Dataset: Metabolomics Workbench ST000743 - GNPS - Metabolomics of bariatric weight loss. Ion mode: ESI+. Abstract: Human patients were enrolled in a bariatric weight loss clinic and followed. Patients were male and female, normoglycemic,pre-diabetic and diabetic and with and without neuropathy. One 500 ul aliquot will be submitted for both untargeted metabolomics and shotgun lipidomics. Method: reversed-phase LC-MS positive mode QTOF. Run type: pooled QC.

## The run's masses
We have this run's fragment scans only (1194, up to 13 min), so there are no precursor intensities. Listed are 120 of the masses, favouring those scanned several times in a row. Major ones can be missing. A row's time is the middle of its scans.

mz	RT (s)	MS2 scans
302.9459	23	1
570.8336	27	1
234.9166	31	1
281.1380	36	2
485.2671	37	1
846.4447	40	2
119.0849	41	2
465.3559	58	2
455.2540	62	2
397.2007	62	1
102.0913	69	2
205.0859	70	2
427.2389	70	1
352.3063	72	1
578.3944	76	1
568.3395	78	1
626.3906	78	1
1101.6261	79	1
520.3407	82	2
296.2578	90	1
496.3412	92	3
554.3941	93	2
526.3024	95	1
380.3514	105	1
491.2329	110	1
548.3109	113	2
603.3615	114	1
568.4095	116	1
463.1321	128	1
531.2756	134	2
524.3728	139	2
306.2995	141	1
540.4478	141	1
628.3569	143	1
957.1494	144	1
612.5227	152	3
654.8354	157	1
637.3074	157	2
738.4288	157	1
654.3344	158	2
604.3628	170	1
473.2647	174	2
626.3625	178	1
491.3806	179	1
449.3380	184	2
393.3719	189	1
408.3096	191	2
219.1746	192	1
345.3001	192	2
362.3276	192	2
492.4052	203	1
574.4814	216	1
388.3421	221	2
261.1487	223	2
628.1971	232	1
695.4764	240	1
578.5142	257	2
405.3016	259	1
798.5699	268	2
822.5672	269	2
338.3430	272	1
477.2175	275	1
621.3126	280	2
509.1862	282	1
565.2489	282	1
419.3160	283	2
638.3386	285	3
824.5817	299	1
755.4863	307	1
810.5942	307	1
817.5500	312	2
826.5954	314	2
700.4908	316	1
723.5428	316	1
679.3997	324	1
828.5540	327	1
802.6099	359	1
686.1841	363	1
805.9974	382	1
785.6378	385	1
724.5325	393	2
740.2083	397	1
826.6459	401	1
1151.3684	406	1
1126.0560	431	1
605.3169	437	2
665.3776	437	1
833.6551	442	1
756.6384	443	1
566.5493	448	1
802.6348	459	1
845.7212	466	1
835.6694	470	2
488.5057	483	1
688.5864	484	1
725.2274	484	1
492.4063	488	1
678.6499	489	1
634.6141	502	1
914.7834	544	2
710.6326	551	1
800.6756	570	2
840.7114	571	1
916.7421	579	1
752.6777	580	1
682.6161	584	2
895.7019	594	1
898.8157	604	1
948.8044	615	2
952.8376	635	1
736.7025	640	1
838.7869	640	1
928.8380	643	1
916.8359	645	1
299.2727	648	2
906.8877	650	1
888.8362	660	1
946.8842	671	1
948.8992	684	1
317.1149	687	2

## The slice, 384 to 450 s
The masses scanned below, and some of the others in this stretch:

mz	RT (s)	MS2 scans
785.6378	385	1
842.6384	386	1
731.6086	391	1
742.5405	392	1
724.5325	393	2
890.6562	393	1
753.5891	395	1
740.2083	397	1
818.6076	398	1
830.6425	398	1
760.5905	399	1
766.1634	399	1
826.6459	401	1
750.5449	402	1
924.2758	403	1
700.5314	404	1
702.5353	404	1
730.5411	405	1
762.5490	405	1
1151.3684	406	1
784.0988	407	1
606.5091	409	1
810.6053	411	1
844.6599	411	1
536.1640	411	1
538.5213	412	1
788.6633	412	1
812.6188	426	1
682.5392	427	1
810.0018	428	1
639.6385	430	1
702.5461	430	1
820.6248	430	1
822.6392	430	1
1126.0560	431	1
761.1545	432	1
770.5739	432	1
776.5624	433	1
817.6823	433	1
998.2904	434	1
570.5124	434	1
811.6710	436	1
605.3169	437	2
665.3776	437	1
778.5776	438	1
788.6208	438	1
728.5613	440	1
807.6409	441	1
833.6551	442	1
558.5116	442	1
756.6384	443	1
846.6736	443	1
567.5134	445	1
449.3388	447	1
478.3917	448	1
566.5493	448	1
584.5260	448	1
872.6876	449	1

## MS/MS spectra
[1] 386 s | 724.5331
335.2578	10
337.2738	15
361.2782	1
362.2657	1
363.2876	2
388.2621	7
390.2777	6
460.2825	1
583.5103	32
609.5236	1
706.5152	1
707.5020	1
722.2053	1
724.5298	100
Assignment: Tentatively the lipid PE O-36:5 (C41H74NO7P, [M+H]+).
Peak assignments: m/z 335.2578 C21H35O3+; m/z 337.2738 C21H37O3+; m/z 363.2876 C23H39O3+; m/z 583.5103 C39H67O3+; m/z 724.5298 precursor

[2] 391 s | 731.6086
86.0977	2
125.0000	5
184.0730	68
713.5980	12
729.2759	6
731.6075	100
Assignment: sphingomyelin; SM 36:1;O2; C41H83N2O6P; [M+H]+.
Peak assignments: m/z 125.0000 C2H6O4P+; m/z 184.0730 C5H15NO4P+; m/z 713.5980 C41H82N2O5P+ loss of H2O; m/z 731.6075 precursor

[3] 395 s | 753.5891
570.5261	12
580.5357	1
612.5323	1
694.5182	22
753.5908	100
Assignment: Appears at about the same time as scan 2, and together they fit one molecule, C41H83N2O6P, as [M+H]+ there and [M+Na]+ here. Lipid SM 36:1;O2 (C41H83N2O6P, [M+Na]+); chains and positions are not fixed.
Peak assignments: m/z 570.5261 C38H68NO2+; m/z 694.5182 C38H74NNaO6P+ loss of C3H9N; m/z 753.5908 precursor

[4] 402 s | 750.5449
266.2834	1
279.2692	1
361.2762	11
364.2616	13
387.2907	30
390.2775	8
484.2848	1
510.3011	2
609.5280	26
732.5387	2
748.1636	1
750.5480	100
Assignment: Likely formula C43H76NO7P ([M+H]+, ion C43H77NO7P+). Class: Glycerophospholipids.
Peak assignments: m/z 361.2762 C26H35N+•; m/z 387.2907 C25H39O3+; m/z 750.5480 precursor

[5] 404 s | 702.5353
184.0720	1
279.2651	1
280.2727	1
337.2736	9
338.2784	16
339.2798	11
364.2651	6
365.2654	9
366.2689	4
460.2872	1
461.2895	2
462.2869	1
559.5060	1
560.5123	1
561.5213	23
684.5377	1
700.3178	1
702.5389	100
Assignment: Probably PE O-34:3, C39H74NO7P, as [M+H]+. What was isolated is the M+2 isotope of that ion.

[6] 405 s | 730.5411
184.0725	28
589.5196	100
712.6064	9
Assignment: Ion formula C40H77NO8P+; adduct and structure open. Class: Glycerophospholipids.
Peak assignments: m/z 184.0725 C5H15NO4P+; m/z 589.5196 C38H69O4+

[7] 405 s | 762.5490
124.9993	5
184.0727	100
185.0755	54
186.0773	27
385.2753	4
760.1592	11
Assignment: Level 3: PC O-36:7 | C44H76NO7P | [M+H]+. Sum composition; the individual chains are not resolved.
Peak assignments: m/z 124.9993 C2H6O4P+; m/z 184.0727 C5H15NO4P+

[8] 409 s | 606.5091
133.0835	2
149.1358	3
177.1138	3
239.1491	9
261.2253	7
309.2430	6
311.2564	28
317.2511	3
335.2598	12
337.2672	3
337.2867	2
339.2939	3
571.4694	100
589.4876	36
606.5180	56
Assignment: diacylglycerol; DG 16:1_18:3; C37H64O5; [M+NH4]+.
Peak assignments: m/z 309.2430 C19H33O3+; m/z 335.2598 C21H35O3+; m/z 571.4694 C37H63O4+ loss of H2O + NH3

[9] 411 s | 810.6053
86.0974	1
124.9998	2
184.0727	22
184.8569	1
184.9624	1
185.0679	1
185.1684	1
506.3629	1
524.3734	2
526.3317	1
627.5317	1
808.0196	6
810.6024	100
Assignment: Level 3: PC 38:4 | C46H84NO8P | [M+H]+.
Peak assignments: m/z 86.0974 C5H12N+; m/z 124.9998 C2H6O4P+; m/z 184.0727 C5H15NO4P+; m/z 524.3734 C26H55NO7P+; m/z 810.6024 precursor

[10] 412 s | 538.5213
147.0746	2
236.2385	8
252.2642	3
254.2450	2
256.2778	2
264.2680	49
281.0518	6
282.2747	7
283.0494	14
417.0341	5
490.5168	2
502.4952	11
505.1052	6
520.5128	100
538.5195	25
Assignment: Tentative composition C34H68NO3+. This spectrum alone may not be enough to confirm it.

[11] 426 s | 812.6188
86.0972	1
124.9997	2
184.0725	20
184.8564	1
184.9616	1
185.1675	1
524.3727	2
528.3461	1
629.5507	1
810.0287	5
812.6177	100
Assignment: Level 3: PC 38:3 | C46H86NO8P | [M+H]+.
Peak assignments: m/z 86.0972 C5H12N+; m/z 124.9997 C2H6O4P+; m/z 184.0725 C5H15NO4P+; m/z 524.3727 C26H55NO7P+; m/z 812.6177 precursor

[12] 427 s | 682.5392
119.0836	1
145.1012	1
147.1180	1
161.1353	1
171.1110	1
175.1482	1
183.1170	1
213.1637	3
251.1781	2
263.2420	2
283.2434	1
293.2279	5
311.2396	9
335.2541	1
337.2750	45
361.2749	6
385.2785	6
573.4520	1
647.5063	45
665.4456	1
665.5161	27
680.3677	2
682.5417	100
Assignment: Tentative composition C43H72NO5+.
Peak assignments: m/z 213.1637 C16H21+; m/z 251.1781 C19H23+; m/z 293.2279 C22H29+; m/z 337.2750 C21H37O3+; m/z 361.2749 C23H37O3+; m/z 647.5063 C43H67O4+ loss of H2O + NH3; m/z 665.5161 C43H69O5+ loss of NH3; m/z 682.5417 precursor

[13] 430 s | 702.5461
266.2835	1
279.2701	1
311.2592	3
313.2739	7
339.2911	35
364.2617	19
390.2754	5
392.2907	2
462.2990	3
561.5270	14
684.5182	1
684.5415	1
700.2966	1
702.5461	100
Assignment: Likely formula C39H76NO7P ([M+H]+, ion C39H77NO7P+). Class: Glycerophospholipids.
Peak assignments: m/z 311.2592 C19H35O3+; m/z 313.2739 C19H37O3+; m/z 339.2911 C21H39O3+; m/z 390.2754 C20H41NO4P+; m/z 392.2907 C20H43NO4P+; m/z 462.2990 C23H45NO6P+; m/z 561.5270 C37H69O3+; m/z 702.5461 precursor

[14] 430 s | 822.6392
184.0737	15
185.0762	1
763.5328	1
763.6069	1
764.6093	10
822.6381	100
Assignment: Level 3: PC O-40:5 | C48H88NO7P | [M+H]+.
Peak assignments: m/z 184.0737 C5H15NO4P+; m/z 764.6093 C46H85O6P+•; m/z 822.6381 precursor

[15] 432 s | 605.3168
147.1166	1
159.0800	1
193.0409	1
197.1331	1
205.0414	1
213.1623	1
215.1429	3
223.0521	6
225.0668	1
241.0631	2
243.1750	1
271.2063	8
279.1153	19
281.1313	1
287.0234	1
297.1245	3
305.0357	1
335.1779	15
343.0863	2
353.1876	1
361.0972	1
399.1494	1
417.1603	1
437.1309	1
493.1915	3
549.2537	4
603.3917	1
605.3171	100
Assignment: Level 3: C33H50O6P2 | [M+H]+ | Bis (2,4-di-tert-butylphenyl) pentaerythritol diphosphite or isomer | CC(C)(C)c1ccc(OP2OCC3(CO2)COP(Oc2ccc(C(C)(C)C)cc2C(C)(C)C)OC3)c(C(C)(C)C)c1.
Peak assignments: m/z 159.0800 C11H11O+; m/z 215.1429 C15H19O+; m/z 223.0521 C11H12O3P+; m/z 243.1750 C17H23O+; m/z 271.2063 C19H27O+; m/z 279.1153 C15H20O3P+; m/z 335.1779 C19H28O3P+; m/z 605.3171 precursor

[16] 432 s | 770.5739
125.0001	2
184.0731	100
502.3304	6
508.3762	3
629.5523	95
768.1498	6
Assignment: Ion formula C43H81NO8P+; adduct and structure open. Class: Glycerophospholipids.
Peak assignments: m/z 184.0731 C5H15NO4P+; m/z 502.3304 C26H49NO6P+; m/z 629.5523 C41H73O4+

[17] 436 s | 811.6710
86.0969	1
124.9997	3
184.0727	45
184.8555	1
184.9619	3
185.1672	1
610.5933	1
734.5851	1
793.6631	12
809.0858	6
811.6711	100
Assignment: Lipid: SM 42:3;O2 (C47H91N2O6P, [M+H]+).
Peak assignments: m/z 124.9997 C2H6O4P+; m/z 184.0727 C5H15NO4P+; m/z 811.6711 precursor

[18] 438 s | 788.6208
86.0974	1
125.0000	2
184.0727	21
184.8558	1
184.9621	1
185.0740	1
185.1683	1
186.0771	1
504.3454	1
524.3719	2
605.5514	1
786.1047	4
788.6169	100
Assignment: PC 36:1, C44H86NO8P, [M+H]+; phosphatidylcholine by its class-specific fragments.
Peak assignments: m/z 125.0000 C2H6O4P+; m/z 184.0727 C5H15NO4P+; m/z 524.3719 C26H55NO7P+; m/z 788.6169 precursor

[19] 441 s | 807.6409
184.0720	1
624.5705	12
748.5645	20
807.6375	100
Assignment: Lipid SM 40:2;O2 (C45H89N2O6P, [M+Na]+); chains and positions are not fixed.
Peak assignments: m/z 748.5645 C42H80NNaO6P+ loss of C3H9N; m/z 807.6375 precursor

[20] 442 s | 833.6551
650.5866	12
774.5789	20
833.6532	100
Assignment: Lipid SM 42:3;O2 (C47H91N2O6P, [M+Na]+); chains and positions are not fixed.
Peak assignments: m/z 774.5789 C44H82NNaO6P+ loss of C3H9N; m/z 833.6532 precursor

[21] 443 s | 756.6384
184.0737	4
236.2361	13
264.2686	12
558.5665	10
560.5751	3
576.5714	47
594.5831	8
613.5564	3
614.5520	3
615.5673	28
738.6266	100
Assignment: Likely formula C44H85NO8 ([M+H]+, ion C44H86NO8+). Class: Sphingolipids.
Peak assignments: m/z 236.2361 C16H30N+; m/z 264.2686 C18H34N+; m/z 576.5714 C38H74NO2+; m/z 594.5831 C38H76NO3+; m/z 738.6266 C44H84NO7+ loss of H2O

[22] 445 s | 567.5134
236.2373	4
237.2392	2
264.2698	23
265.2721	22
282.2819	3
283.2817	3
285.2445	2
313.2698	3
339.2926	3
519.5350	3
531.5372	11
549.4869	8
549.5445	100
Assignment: Tentative composition C34H67N2O4+. Some main peaks are unassigned, so the spectrum may be mixed.

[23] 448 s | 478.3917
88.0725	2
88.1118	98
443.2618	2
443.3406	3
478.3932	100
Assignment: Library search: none. Candidate ion formulas, none certain: C29H52NO4+ 0.39. Small ions: 88.1118 C5H14N+.

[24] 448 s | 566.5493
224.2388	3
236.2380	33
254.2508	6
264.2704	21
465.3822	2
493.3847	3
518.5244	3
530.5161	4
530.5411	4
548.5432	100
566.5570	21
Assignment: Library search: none. Candidate ion formulas, none certain: C36H72NO3+ 0.34.

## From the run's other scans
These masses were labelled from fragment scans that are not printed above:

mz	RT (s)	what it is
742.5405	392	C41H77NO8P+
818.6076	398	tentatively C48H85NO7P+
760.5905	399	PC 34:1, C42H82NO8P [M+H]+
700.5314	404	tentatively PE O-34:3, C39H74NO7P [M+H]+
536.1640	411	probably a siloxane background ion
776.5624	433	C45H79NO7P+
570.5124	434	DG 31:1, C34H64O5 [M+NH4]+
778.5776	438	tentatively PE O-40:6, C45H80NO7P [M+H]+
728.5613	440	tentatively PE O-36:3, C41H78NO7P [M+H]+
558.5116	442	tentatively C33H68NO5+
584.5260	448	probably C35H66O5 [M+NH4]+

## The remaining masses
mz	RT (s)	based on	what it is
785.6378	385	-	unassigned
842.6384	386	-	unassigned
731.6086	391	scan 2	SM 36:1;O2, C41H83N2O6P [M+H]+
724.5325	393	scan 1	tentatively PE O-36:5, C41H74NO7P [M+H]+
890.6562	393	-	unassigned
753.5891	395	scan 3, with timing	probably [M+Na]+ of the molecule that gives 731.6086 (SM 36:1;O2)
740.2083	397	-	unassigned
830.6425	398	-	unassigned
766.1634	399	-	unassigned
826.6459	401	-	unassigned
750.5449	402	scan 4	probably C43H76NO7P [M+H]+
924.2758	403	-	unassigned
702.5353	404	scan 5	perhaps an isotope peak of C39H75NO7P+
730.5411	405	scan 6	C40H77NO8P+
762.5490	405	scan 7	PC O-36:7, C44H76NO7P [M+H]+
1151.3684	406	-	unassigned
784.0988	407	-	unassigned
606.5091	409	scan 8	DG 16:1_18:3, C37H64O5 [M+NH4]+
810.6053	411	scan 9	PC 38:4, C46H84NO8P [M+H]+
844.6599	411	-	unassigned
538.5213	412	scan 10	tentatively C34H68NO3+
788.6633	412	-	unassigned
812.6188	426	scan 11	PC 38:3, C46H86NO8P [M+H]+
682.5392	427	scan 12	tentatively C43H72NO5+
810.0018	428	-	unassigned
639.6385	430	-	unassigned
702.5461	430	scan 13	probably C39H76NO7P [M+H]+
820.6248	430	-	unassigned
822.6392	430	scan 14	PC O-40:5, C48H88NO7P [M+H]+
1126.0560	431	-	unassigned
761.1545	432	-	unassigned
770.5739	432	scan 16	C43H81NO8P+
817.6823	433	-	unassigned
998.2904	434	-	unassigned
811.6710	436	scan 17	SM 42:3;O2, C47H91N2O6P [M+H]+
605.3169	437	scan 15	tentatively Bis (2,4-di-tert-butylphenyl) pentaerythritol diphosphite or an isomer, C33H50O6P2 [M+H]+, usually a lab contaminant
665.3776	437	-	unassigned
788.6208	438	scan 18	PC 36:1, C44H86NO8P [M+H]+
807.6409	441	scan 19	SM 40:2;O2, C45H89N2O6P [M+Na]+
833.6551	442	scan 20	SM 42:3;O2, C47H91N2O6P [M+Na]+
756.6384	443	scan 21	probably C44H85NO8 [M+H]+
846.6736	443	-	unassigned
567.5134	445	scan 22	tentatively C34H67N2O4+ (the spectrum may be mixed)
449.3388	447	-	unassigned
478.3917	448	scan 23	unassigned
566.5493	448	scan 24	unassigned
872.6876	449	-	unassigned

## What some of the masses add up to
- At 391 s, 2 masses probably come from one molecule, SM 36:1;O2 (C41H83N2O6P): 731.6086 [M+H]+ and 753.5891 [M+Na]+.